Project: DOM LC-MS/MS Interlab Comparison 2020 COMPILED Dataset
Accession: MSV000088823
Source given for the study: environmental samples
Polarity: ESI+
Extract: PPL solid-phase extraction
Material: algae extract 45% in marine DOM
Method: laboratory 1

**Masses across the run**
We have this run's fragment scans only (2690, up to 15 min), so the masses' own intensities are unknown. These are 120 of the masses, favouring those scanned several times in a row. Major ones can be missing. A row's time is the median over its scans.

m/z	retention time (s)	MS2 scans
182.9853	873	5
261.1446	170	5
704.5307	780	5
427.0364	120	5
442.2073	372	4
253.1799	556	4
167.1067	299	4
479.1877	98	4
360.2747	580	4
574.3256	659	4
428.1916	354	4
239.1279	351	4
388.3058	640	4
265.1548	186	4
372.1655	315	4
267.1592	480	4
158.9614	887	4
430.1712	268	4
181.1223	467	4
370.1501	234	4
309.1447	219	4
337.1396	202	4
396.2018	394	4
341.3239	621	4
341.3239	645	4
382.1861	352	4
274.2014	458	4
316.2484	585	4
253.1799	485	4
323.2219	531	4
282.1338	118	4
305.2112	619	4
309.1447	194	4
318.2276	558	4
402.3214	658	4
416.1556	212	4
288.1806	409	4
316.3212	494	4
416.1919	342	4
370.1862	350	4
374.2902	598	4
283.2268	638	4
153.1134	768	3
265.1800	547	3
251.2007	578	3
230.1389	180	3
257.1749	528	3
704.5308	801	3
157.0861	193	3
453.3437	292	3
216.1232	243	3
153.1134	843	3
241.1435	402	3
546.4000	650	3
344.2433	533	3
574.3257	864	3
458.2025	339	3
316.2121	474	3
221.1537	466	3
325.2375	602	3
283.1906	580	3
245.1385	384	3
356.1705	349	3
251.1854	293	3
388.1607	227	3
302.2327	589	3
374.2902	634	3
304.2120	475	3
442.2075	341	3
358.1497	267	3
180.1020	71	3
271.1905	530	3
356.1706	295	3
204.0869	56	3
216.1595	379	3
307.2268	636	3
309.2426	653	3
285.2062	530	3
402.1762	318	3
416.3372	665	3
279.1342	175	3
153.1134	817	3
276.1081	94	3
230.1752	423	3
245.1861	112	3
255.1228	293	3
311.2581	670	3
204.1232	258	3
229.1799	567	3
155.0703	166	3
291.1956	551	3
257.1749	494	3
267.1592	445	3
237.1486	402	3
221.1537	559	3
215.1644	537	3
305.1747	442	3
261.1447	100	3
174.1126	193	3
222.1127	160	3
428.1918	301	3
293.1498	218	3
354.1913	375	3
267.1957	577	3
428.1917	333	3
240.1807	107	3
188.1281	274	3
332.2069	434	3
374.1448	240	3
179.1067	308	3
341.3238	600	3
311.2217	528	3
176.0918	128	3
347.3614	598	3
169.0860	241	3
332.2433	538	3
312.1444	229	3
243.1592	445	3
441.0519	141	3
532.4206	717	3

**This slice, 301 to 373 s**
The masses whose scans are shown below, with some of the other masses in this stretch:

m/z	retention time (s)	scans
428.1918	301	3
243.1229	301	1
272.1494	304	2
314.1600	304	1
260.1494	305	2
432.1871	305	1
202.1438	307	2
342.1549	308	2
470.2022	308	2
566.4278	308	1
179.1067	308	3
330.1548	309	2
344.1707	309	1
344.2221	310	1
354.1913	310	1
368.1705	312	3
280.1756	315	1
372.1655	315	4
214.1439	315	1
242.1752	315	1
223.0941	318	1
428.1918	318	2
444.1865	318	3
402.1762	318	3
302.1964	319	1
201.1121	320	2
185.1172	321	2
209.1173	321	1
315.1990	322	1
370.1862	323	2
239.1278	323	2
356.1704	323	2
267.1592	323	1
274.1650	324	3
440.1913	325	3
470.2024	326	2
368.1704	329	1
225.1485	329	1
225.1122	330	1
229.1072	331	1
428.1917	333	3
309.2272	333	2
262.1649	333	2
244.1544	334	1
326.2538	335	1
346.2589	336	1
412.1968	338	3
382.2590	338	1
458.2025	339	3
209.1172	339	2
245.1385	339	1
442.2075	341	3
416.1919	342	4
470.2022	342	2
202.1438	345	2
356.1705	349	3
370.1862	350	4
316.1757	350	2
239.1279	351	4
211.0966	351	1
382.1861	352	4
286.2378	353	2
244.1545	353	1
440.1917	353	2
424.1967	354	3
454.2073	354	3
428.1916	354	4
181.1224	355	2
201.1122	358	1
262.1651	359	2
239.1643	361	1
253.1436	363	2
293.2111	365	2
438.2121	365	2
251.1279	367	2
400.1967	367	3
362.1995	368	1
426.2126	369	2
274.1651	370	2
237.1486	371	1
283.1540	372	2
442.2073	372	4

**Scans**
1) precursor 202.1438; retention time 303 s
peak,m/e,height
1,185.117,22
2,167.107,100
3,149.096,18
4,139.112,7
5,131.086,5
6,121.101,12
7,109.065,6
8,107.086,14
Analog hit: gamma-Octanolactone | CCCCC1CCC(=O)O1 | [M+NH4]+ | delta +42.0106 | +C2H2O. Formula C10H16O3, [M+NH4]+. The formula is firmer than the structure.
Peak assignments:
m/z 185.117 C10H17O3+ loss of NH3
m/z 167.107 C10H15O2+ loss of H2O + NH3
m/z 149.096 C10H13O+ loss of 2 H2O + NH3
m/z 139.112 C9H15O+ loss of CH5NO2
m/z 109.065 C7H9O+
m/z 107.086 C8H11+

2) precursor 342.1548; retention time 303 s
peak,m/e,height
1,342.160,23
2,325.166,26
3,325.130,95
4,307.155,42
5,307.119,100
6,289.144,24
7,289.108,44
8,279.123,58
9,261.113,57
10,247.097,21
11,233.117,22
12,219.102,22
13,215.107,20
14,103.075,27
Likely formula C16H20O7 ([M+NH4]+, ion C16H24NO7+).
Peak assignments:
m/z 289.108 C16H17O5+ loss of 2 H2O + NH3
m/z 279.123 C15H19O5+ loss of CH5NO2
m/z 261.113 C15H17O4+
m/z 247.097 C14H15O4+
m/z 233.117 C14H17O3+
m/z 219.102 C13H15O3+
m/z 215.107 C14H15O2+
m/z 103.075 C5H11O2+

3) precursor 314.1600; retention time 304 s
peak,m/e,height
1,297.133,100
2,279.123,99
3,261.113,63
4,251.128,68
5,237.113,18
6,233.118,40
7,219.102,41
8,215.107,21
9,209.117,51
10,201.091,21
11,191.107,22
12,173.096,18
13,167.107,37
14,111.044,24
The ion is C15H24NO6+.
Peak assignments:
m/z 297.133 C15H21O6+ loss of NH3
m/z 279.123 C15H19O5+ loss of H2O + NH3
m/z 261.113 C15H17O4+ loss of 2 H2O + NH3
m/z 251.128 C14H19O4+ loss of CH5NO2
m/z 237.113 C13H17O4+ loss of C2H7NO2
m/z 233.118 C14H17O3+
m/z 219.102 C13H15O3+
m/z 215.107 C14H15O2+
m/z 209.117 C12H17O3+
m/z 201.091 C13H13O2+
m/z 191.107 C12H15O2+
m/z 173.096 C12H13O+
m/z 167.107 C10H15O2+
m/z 111.044 C6H7O2+

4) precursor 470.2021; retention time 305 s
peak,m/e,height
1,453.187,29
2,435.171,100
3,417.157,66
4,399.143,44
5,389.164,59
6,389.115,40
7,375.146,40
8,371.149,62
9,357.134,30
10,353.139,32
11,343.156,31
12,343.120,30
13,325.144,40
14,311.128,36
The ion is C22H32NO10+.

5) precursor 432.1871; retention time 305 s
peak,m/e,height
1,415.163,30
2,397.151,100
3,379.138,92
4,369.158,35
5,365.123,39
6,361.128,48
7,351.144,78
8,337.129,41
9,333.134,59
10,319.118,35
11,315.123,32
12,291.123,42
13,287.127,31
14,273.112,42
Likely formula C19H26O10 ([M+NH4]+, ion C19H30NO10+).
Peak assignments:
m/z 379.138 C19H23O8+ loss of 2 H2O + NH3
m/z 365.123 C18H21O8+
m/z 361.128 C19H21O7+
m/z 351.144 C18H23O7+
m/z 337.129 C17H21O7+
m/z 333.134 C18H21O6+
m/z 319.118 C17H19O6+
m/z 315.123 C18H19O5+
m/z 291.123 C16H19O5+
m/z 287.127 C17H19O4+
m/z 273.112 C16H17O4+

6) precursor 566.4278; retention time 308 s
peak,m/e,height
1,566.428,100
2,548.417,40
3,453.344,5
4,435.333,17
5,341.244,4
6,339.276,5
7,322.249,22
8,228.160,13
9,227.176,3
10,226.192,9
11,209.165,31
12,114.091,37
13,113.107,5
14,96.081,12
Tentatively O=C1CCCCCNC(=O)CCCCCNC(=O)CCCCCNC(=O)CCCCCNC(=O)CCCCCN1 (C30H55N5O5, [M+H]+).
Chance of each structure for C30H55N5O5 [M+H]+:
58% O=C1CCCCCNC(=O)CCCCCNC(=O)CCCCCNC(=O)CCCCCNC(=O)CCCCCN1
42% other
Peak assignments:
m/z 566.428 precursor
m/z 548.417 C30H54N5O4+ loss of H2O
m/z 453.344 C24H45N4O4+
m/z 435.333 C24H43N4O3+
m/z 341.244 C18H33N2O4+
m/z 339.276 C18H35N4O2+
m/z 322.249 C18H32N3O2+
m/z 228.160 C12H22NO3+
m/z 227.176 C12H23N2O2+
m/z 226.192 C12H24N3O+
m/z 209.165 C12H21N2O+
m/z 114.091 C6H12NO+
m/z 113.107 C6H13N2+
m/z 96.081 C6H10N+

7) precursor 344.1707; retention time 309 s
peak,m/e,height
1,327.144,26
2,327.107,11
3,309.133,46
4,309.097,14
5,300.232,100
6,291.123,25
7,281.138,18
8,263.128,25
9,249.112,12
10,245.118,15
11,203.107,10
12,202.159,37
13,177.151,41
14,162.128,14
The ion is C16H26NO7+.
Peak assignments:
m/z 327.144 C16H23O7+ loss of NH3
m/z 309.133 C16H21O6+ loss of H2O + NH3
m/z 291.123 C16H19O5+ loss of 2 H2O + NH3
m/z 281.138 C15H21O5+ loss of CH5NO2
m/z 263.128 C15H19O4+
m/z 249.112 C14H17O4+
m/z 245.118 C15H17O3+
m/z 203.107 C13H15O2+
m/z 202.159 C14H20N+
m/z 177.151 C12H19N+•
m/z 162.128 C11H16N+

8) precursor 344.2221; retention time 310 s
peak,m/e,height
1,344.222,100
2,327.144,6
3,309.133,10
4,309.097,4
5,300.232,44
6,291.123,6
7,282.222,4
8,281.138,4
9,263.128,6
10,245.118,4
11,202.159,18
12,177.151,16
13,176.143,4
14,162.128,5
The ion is C21H30NO3+.
Peak assignments:
m/z 344.222 precursor
m/z 300.232 C20H30NO+ loss of CO2
m/z 282.222 C20H28N+ loss of CH2O3
m/z 245.118 C15H17O3+ loss of C6H13N
m/z 202.159 C14H20N+
m/z 177.151 C12H19N+•
m/z 176.143 C12H18N+
m/z 162.128 C11H16N+

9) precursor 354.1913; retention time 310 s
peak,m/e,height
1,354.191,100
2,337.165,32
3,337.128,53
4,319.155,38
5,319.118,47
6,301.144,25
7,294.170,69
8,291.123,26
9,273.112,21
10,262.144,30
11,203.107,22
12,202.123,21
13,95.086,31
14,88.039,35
Likely formula C18H27NO6 ([M+H]+, ion C18H28NO6+). Likely class: Carboxylic acids and derivatives.
Chance of each structure for C18H27NO6 [M+H]+:
20% COC(=O)CC1C(C(C)=CC=CC(C)C(=O)OC)CNC1C(=O)OC (in silico)
80% other
Peak assignments:
m/z 354.191 precursor
m/z 337.165 C18H25O6+ loss of NH3
m/z 319.155 C18H23O5+ loss of H2O + NH3
m/z 301.144 C18H21O4+ loss of 2 H2O + NH3
m/z 294.170 C16H24NO4+ loss of C2H4O2
m/z 291.123 C16H19O5+
m/z 273.112 C16H17O4+
m/z 262.144 C15H20NO3+ loss of C3H8O3
m/z 203.107 C13H15O2+
m/z 202.123 C13H16NO+
m/z 95.086 C7H11+
m/z 88.039 C3H6NO2+

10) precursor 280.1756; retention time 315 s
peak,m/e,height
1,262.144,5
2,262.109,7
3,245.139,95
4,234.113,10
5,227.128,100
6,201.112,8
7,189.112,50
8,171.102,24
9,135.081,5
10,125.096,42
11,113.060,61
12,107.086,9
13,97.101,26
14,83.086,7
Likely formula C12H22O6 ([M+NH4]+, ion C12H26NO6+).
Peak assignments:
m/z 245.139 C12H21O5+ loss of H2O + NH3
m/z 227.128 C12H19O4+ loss of 2 H2O + NH3
m/z 201.112 C10H17O4+
m/z 189.112 C9H17O4+ loss of C3H9NO2
m/z 171.102 C9H15O3+
m/z 135.081 C9H11O+
m/z 125.096 C8H13O+
m/z 113.060 C6H9O2+
m/z 107.086 C8H11+
m/z 97.101 C7H13+
m/z 83.086 C6H11+

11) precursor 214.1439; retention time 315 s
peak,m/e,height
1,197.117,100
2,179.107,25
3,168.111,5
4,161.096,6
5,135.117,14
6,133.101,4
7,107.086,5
Likely Loliolide, CC1(C)CC(O)CC2(C)OC(=O)C=C12 (C11H16O3, [M+NH4]+).
Chance of each structure for C11H16O3 [M+NH4]+:
77% Loliolide, CC1(C)CC(O)CC2(C)OC(=O)C=C12
7% 8-hydroxy-5,5-dimethyl-4-oxatricyclo[5.2.1.02,6]decan-3-one, CC1(C)OC(=O)C2C3CC(O)C(C3)C21
16% other
Peak assignments:
m/z 197.117 C11H17O3+ loss of NH3
m/z 179.107 C11H15O2+ loss of H2O + NH3
m/z 161.096 C11H13O+ loss of 2 H2O + NH3
m/z 135.117 C10H15+ loss of CH5NO3
m/z 133.101 C10H13+
m/z 107.086 C8H11+

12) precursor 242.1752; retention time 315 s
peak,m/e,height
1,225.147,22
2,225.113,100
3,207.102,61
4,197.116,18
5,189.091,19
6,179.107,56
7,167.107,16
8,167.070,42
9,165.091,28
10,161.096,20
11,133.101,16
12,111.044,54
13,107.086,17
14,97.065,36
Likely formula C13H20O3 ([M+NH4]+, ion C13H24NO3+).
Peak assignments:
m/z 179.107 C11H15O2+
m/z 167.107 C10H15O2+ loss of C3H9NO
m/z 165.091 C10H13O2+
m/z 161.096 C11H13O+
m/z 133.101 C10H13+
m/z 111.044 C6H7O2+
m/z 107.086 C8H11+
m/z 97.065 C6H9O+

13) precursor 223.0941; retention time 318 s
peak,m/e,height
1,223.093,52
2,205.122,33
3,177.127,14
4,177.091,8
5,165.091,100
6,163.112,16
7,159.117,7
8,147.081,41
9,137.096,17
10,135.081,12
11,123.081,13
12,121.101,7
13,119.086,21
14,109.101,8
Likely formula C10H16O4 ([M+Na]+, ion C10H16NaO4+). This scan alone may not settle the call.
Peak assignments:
m/z 223.093 precursor
m/z 165.091 C10H13O2+
m/z 147.081 C10H11O+
m/z 137.096 C9H13O+ loss of CH3NaO3
m/z 135.081 C9H11O+
m/z 123.081 C8H11O+
m/z 119.086 C9H11+
m/z 109.101 C8H13+

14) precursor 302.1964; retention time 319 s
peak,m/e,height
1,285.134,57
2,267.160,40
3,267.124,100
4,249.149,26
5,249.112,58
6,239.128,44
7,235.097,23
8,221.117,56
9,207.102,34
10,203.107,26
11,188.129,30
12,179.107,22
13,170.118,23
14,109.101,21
The ion is C15H28NO5+.
Peak assignments:
m/z 267.160 C15H23O4+ loss of H2O + NH3
m/z 249.149 C15H21O3+ loss of 2 H2O + NH3
m/z 239.128 C13H19O4+
m/z 221.117 C13H17O3+
m/z 207.102 C12H15O3+
m/z 203.107 C13H15O2+
m/z 188.129 C9H18NO3+
m/z 170.118 C9H16NO2+
m/z 109.101 C8H13+

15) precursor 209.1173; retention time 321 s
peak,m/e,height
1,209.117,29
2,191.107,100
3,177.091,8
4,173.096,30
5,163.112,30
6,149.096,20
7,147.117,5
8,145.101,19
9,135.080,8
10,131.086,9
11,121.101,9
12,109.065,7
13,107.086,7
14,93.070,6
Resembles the [M+H]+ spectrum of Loliolide (CC1(C)CC(O)CC2(C)OC(=O)C=C12, m/z 197.1172); the precursor differs by +C. Likely C12H16O3, observed as [M+H]+. The formula is firmer than the structure.
Peak assignments:
m/z 209.117 precursor
m/z 191.107 C12H15O2+ loss of H2O
m/z 173.096 C12H13O+ loss of 2 H2O
m/z 163.112 C11H15O+ loss of CH2O2
m/z 149.096 C10H13O+ loss of C2H4O2
m/z 147.117 C11H15+ loss of CH2O3
m/z 145.101 C11H13+ loss of CH2O2 + H2O
m/z 135.080 C9H11O+ loss of C3H6O2
m/z 131.086 C10H11+ loss of C2H6O3
m/z 109.065 C7H9O+
m/z 107.086 C8H11+
m/z 93.070 C7H9+

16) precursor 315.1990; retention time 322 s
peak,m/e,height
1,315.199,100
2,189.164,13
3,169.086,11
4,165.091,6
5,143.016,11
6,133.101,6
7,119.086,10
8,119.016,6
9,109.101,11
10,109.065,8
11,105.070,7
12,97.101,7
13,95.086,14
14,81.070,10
Formula candidates: C17H31O3S+, score 0.56. If C17H31O3S+: assigned ions: 189.164 C14H21+, 169.086 C9H13O3+, 165.091 C10H13O2+, 143.016 C6H7O2S+, 133.101 C10H13+, 119.086 C9H11+, 119.016 C4H7O2S+, 109.101 C8H13+, 109.065 C7H9O+, 105.070 C8H9+, 97.101 C7H13+, 95.086 C7H11+, 81.070 C6H9+. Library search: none.

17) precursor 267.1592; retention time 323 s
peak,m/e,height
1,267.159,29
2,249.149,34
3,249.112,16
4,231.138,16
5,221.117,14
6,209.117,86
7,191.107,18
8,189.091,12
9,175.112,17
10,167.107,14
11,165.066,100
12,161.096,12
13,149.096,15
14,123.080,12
Likely formula C15H22O4 ([M+H]+, ion C15H23O4+).
Chance of each structure for C15H22O4 [M+H]+:
20% CC1=COC2OC3(C)CCC4C(C)CCC1C24OO3
80% other
Peak assignments:
m/z 267.159 precursor
m/z 249.149 C15H21O3+ loss of H2O
m/z 231.138 C15H19O2+ loss of 2 H2O
m/z 221.117 C13H17O3+ loss of C2H6O
m/z 209.117 C12H17O3+ loss of C3H6O
m/z 191.107 C12H15O2+ loss of C3H8O2
m/z 189.091 C12H13O2+
m/z 175.112 C12H15O+ loss of C3H8O3
m/z 167.107 C10H15O2+
m/z 161.096 C11H13O+
m/z 149.096 C10H13O+
m/z 123.080 C8H11O+

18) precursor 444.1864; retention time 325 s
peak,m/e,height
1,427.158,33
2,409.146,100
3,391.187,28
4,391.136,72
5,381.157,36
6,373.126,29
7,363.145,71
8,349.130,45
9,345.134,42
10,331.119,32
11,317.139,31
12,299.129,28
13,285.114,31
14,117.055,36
Likely formula C20H26O10 ([M+NH4]+, ion C20H30NO10+).
Peak assignments:
m/z 363.145 C19H23O7+
m/z 349.130 C18H21O7+
m/z 345.134 C19H21O6+
m/z 331.119 C18H19O6+
m/z 317.139 C18H21O5+
m/z 299.129 C18H19O4+
m/z 117.055 C5H9O3+

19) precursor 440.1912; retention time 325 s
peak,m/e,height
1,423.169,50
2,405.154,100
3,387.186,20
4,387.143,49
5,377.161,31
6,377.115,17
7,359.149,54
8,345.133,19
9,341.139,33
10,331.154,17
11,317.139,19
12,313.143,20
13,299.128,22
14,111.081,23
Likely formula C21H26O9 ([M+NH4]+, ion C21H30NO9+).
Peak assignments:
m/z 405.154 C21H25O8+ loss of H2O + NH3
m/z 387.143 C21H23O7+ loss of 2 H2O + NH3
m/z 359.149 C20H23O6+
m/z 345.133 C19H21O6+
m/z 341.139 C20H21O5+
m/z 331.154 C19H23O5+
m/z 317.139 C18H21O5+
m/z 313.143 C19H21O4+
m/z 299.128 C18H19O4+
m/z 111.081 C7H11O+

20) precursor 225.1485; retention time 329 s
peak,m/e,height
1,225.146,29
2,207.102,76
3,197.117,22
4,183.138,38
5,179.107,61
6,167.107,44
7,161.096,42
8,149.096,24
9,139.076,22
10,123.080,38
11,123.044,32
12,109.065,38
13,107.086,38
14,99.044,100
Likely formula C13H20O3 ([M+H]+, ion C13H21O3+).
Peak assignments:
m/z 197.117 C11H17O3+ loss of C2H4
m/z 183.138 C11H19O2+ loss of C2H2O
m/z 179.107 C11H15O2+ loss of C2H6O
m/z 167.107 C10H15O2+ loss of C3H6O
m/z 161.096 C11H13O+
m/z 149.096 C10H13O+ loss of C3H8O2
m/z 139.076 C8H11O2+ loss of C5H10O
m/z 123.080 C8H11O+
m/z 123.044 C7H7O2+
m/z 109.065 C7H9O+
m/z 107.086 C8H11+
m/z 99.044 C5H7O2+

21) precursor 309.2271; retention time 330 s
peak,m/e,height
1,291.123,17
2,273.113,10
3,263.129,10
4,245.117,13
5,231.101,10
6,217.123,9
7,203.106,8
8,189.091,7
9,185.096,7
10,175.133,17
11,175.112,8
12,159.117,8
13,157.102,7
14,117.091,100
Likely formula C15H32O6 ([M+H]+, ion C15H33O6+).
Peak assignments:
m/z 175.133 C9H19O3+
m/z 159.117 C12H15+
m/z 157.102 C12H13+
m/z 117.091 C6H13O2+

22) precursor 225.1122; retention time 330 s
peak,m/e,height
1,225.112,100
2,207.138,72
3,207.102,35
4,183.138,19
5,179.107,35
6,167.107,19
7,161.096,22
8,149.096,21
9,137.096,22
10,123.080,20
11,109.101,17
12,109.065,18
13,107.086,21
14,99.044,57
Likely formula C12H16O4 ([M+H]+, ion C12H17O4+).
Peak assignments:
m/z 225.112 precursor
m/z 207.102 C12H15O3+ loss of H2O
m/z 179.107 C11H15O2+ loss of CH2O2
m/z 167.107 C10H15O2+ loss of C2H2O2
m/z 161.096 C11H13O+ loss of CH2O2 + H2O
m/z 149.096 C10H13O+ loss of C2H4O3
m/z 137.096 C9H13O+ loss of C3H4O3
m/z 123.080 C8H11O+
m/z 109.101 C8H13+
m/z 109.065 C7H9O+
m/z 107.086 C8H11+
m/z 99.044 C5H7O2+

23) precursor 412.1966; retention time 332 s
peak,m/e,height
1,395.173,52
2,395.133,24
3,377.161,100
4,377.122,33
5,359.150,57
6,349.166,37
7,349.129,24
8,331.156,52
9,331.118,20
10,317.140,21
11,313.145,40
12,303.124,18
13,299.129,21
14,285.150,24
Likely formula C20H26O8 ([M+NH4]+, ion C20H30NO8+).

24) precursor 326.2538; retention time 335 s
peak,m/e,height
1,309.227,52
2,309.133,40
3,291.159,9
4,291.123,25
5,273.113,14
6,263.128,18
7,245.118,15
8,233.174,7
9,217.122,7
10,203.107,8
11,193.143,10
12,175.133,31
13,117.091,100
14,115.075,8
Comes out with scan 21, and together they fit one molecule, C15H32O6, as [M+H]+ there and [M+NH4]+ here. So this ion is probably C15H36NO6+.
Peak assignments:
m/z 309.227 C15H33O6+ loss of NH3
m/z 233.174 C12H25O4+
m/z 193.143 C9H21O4+
m/z 175.133 C9H19O3+
m/z 117.091 C6H13O2+
m/z 115.075 C6H11O2+

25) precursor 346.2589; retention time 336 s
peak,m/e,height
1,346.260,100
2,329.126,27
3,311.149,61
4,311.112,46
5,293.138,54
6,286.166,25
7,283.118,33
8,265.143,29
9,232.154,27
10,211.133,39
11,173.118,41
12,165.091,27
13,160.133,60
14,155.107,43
The ion is C18H36NO5+. This scan alone may not settle the call. Some main peaks are unassigned, so the spectrum may be mixed.

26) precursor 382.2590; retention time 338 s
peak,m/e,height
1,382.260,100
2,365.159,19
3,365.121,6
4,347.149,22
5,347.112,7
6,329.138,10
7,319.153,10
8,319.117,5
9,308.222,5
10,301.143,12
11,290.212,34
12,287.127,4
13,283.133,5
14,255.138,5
Likely formula C21H35NO5 ([M+H]+, ion C21H36NO5+).

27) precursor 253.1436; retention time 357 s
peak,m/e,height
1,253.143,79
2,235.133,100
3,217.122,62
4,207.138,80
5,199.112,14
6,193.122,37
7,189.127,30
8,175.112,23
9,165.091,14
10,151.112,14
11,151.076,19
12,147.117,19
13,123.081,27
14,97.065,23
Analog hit: artemisinin | CC1CCC2C(C)C(=O)OC3OC4(C)CCC1C32OO4 | [M+H-H2O]+ | delta -12.0000 | -C. That gives C14H21O4+. The formula is firmer than the structure.
Peak assignments:
m/z 253.143 precursor
m/z 235.133 C14H19O3+ loss of H2O
m/z 217.122 C14H17O2+ loss of 2 H2O
m/z 207.138 C13H19O2+ loss of CH2O2
m/z 199.112 C14H15O+ loss of 3 H2O
m/z 193.122 C12H17O2+ loss of C2H4O2
m/z 189.127 C13H17O+ loss of CH2O2 + H2O
m/z 175.112 C12H15O+ loss of C2H6O3
m/z 165.091 C10H13O2+ loss of C4H8O2
m/z 151.112 C10H15O+
m/z 151.076 C9H11O2+
m/z 147.117 C11H15+
m/z 123.081 C8H11O+
m/z 97.065 C6H9O+

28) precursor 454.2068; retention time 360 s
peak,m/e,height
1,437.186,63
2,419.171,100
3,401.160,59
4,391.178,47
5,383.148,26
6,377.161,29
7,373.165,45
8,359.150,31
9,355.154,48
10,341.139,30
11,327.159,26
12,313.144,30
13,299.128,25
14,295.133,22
Likely formula C22H28O9 ([M+NH4]+, ion C22H32NO9+).
Peak assignments:
m/z 419.171 C22H27O8+ loss of H2O + NH3
m/z 401.160 C22H25O7+ loss of 2 H2O + NH3
m/z 377.161 C20H25O7+ loss of C2H7NO2
m/z 373.165 C21H25O6+
m/z 359.150 C20H23O6+
m/z 355.154 C21H23O5+
m/z 341.139 C20H21O5+
m/z 327.159 C20H23O4+
m/z 313.144 C19H21O4+
m/z 295.133 C19H19O3+

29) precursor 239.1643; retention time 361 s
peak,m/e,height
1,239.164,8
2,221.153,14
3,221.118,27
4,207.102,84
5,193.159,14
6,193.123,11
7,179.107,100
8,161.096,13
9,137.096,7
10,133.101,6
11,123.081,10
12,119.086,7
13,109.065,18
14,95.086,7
Likely formula C14H22O3 ([M+H]+, ion C14H23O3+).
Peak assignments:
m/z 239.164 precursor
m/z 221.153 C14H21O2+ loss of H2O
m/z 193.159 C13H21O+ loss of CH2O2
m/z 193.123 C12H17O2+ loss of C2H6O
m/z 179.107 C11H15O2+ loss of C3H8O
m/z 161.096 C11H13O+
m/z 137.096 C9H13O+
m/z 133.101 C10H13+
m/z 123.081 C8H11O+
m/z 119.086 C9H11+
m/z 109.065 C7H9O+
m/z 95.086 C7H11+

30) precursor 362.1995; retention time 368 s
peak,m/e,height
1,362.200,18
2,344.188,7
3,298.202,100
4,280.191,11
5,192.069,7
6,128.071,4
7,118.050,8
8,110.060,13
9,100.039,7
Formula only (level 4): C17H31NO5S, [M+H]+.
Peak assignments:
m/z 362.200 precursor
m/z 298.202 C16H28NO4+ loss of CH4OS
m/z 280.191 C16H26NO3+
m/z 192.069 C7H14NO3S+
m/z 128.071 C6H10NO2+
m/z 118.050 C4H8NO3+
m/z 110.060 C6H8NO+
m/z 100.039 C4H6NO2+

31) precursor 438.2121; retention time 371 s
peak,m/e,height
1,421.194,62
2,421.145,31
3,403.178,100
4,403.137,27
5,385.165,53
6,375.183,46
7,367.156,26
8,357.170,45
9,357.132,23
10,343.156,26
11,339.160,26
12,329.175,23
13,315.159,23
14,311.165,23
Likely formula C22H28O8 ([M+NH4]+, ion C22H32NO8+).
Peak assignments:
m/z 385.165 C22H25O6+ loss of 2 H2O + NH3
m/z 357.170 C21H25O5+
m/z 339.160 C21H23O4+
m/z 329.175 C20H25O4+
m/z 315.159 C19H23O4+
m/z 311.165 C20H23O3+

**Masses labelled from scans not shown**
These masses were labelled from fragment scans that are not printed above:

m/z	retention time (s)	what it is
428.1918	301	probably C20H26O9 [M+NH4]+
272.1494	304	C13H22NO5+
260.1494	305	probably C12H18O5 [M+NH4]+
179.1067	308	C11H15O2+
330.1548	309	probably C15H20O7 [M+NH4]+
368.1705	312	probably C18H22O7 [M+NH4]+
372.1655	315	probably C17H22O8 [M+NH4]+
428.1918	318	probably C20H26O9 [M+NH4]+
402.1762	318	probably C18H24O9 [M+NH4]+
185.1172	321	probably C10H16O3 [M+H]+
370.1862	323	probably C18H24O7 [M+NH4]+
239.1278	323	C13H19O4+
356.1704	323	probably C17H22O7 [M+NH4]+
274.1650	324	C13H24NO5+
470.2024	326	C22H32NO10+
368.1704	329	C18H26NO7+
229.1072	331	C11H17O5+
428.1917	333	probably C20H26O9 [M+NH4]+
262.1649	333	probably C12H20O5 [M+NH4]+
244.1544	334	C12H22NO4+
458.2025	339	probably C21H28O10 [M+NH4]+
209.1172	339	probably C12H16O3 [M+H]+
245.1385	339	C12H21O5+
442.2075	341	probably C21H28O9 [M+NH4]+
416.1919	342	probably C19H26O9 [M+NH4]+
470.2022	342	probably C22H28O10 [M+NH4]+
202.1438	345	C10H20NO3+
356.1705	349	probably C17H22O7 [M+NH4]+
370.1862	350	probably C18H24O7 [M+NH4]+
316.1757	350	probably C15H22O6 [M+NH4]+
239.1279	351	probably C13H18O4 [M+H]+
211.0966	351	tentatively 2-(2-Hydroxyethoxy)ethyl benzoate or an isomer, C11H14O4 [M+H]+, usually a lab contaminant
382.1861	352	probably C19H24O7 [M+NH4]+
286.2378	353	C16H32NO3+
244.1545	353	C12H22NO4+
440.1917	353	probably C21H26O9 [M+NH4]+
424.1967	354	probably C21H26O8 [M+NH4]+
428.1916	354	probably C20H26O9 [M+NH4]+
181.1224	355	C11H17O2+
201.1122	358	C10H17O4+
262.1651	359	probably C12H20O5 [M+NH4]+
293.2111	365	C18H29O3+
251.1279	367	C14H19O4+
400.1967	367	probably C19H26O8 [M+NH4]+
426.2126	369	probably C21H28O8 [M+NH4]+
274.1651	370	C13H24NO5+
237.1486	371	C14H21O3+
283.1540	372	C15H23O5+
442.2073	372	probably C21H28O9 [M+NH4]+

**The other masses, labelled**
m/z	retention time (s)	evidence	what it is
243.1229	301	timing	probably [M+H]+ of the molecule that gives 260.1494 (C12H18O5)
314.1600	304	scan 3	C15H24NO6+
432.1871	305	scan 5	probably C19H26O10 [M+NH4]+
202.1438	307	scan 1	probably C10H16O3 [M+NH4]+
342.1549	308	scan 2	probably C16H20O7 [M+NH4]+
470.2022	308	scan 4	probably C22H32NO10+
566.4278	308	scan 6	tentatively O=C1CCCCCNC(=O)CCCCCNC(=O)CCCCCNC(=O)CCCCCNC(=O)CCCCCN1, C30H55N5O5 [M+H]+, usually a lab contaminant
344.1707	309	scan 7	C16H26NO7+
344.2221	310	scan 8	C21H30NO3+
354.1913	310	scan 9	probably C18H27NO6 [M+H]+
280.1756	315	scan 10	probably C12H22O6 [M+NH4]+
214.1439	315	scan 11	likely Loliolide, C11H16O3 [M+NH4]+
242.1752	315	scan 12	probably C13H20O3 [M+NH4]+
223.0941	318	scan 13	probably C10H16O4 [M+Na]+
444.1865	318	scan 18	probably C20H26O10 [M+NH4]+
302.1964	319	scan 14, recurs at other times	C15H28NO5+ (perhaps background, or a peak's tail)
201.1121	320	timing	probably [M+H]+ of the molecule that gives 223.0941 (C10H16O4)
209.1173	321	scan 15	probably C12H16O3 [M+H]+
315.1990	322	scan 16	not assigned
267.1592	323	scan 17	probably C15H22O4 [M+H]+
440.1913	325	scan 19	probably C21H26O9 [M+NH4]+
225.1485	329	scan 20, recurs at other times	probably C13H20O3 [M+H]+ (perhaps background, or a peak's tail)
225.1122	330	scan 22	probably C12H16O4 [M+H]+
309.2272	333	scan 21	probably C15H32O6 [M+H]+
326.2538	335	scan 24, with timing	probably [M+NH4]+ of the molecule that gives 309.2272 (C15H32O6)
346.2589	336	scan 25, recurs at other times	probably C18H36NO5+ (the spectrum may be mixed) (perhaps background, or a peak's tail)
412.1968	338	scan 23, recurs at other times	probably C20H26O8 [M+NH4]+ (perhaps background, or a peak's tail)
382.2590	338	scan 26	probably C21H35NO5 [M+H]+
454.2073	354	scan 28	probably C22H28O9 [M+NH4]+
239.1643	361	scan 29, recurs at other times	probably C14H22O3 [M+H]+ (perhaps background, or a peak's tail)
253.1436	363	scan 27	C14H21O4+
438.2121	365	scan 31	probably C22H28O8 [M+NH4]+
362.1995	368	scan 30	probably C17H31NO5S [M+H]+

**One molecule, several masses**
- At 305 s, 2 masses probably come from one molecule, C12H18O5: 260.1494 [M+NH4]+ and 243.1229 [M+H]+.
- At 318 s, 2 masses probably come from one molecule, C10H16O4: 223.0941 [M+Na]+ and 201.1121 [M+H]+.
- At 333 s, 2 masses probably come from one molecule, C15H32O6: 309.2272 [M+H]+ and 326.2538 [M+NH4]+.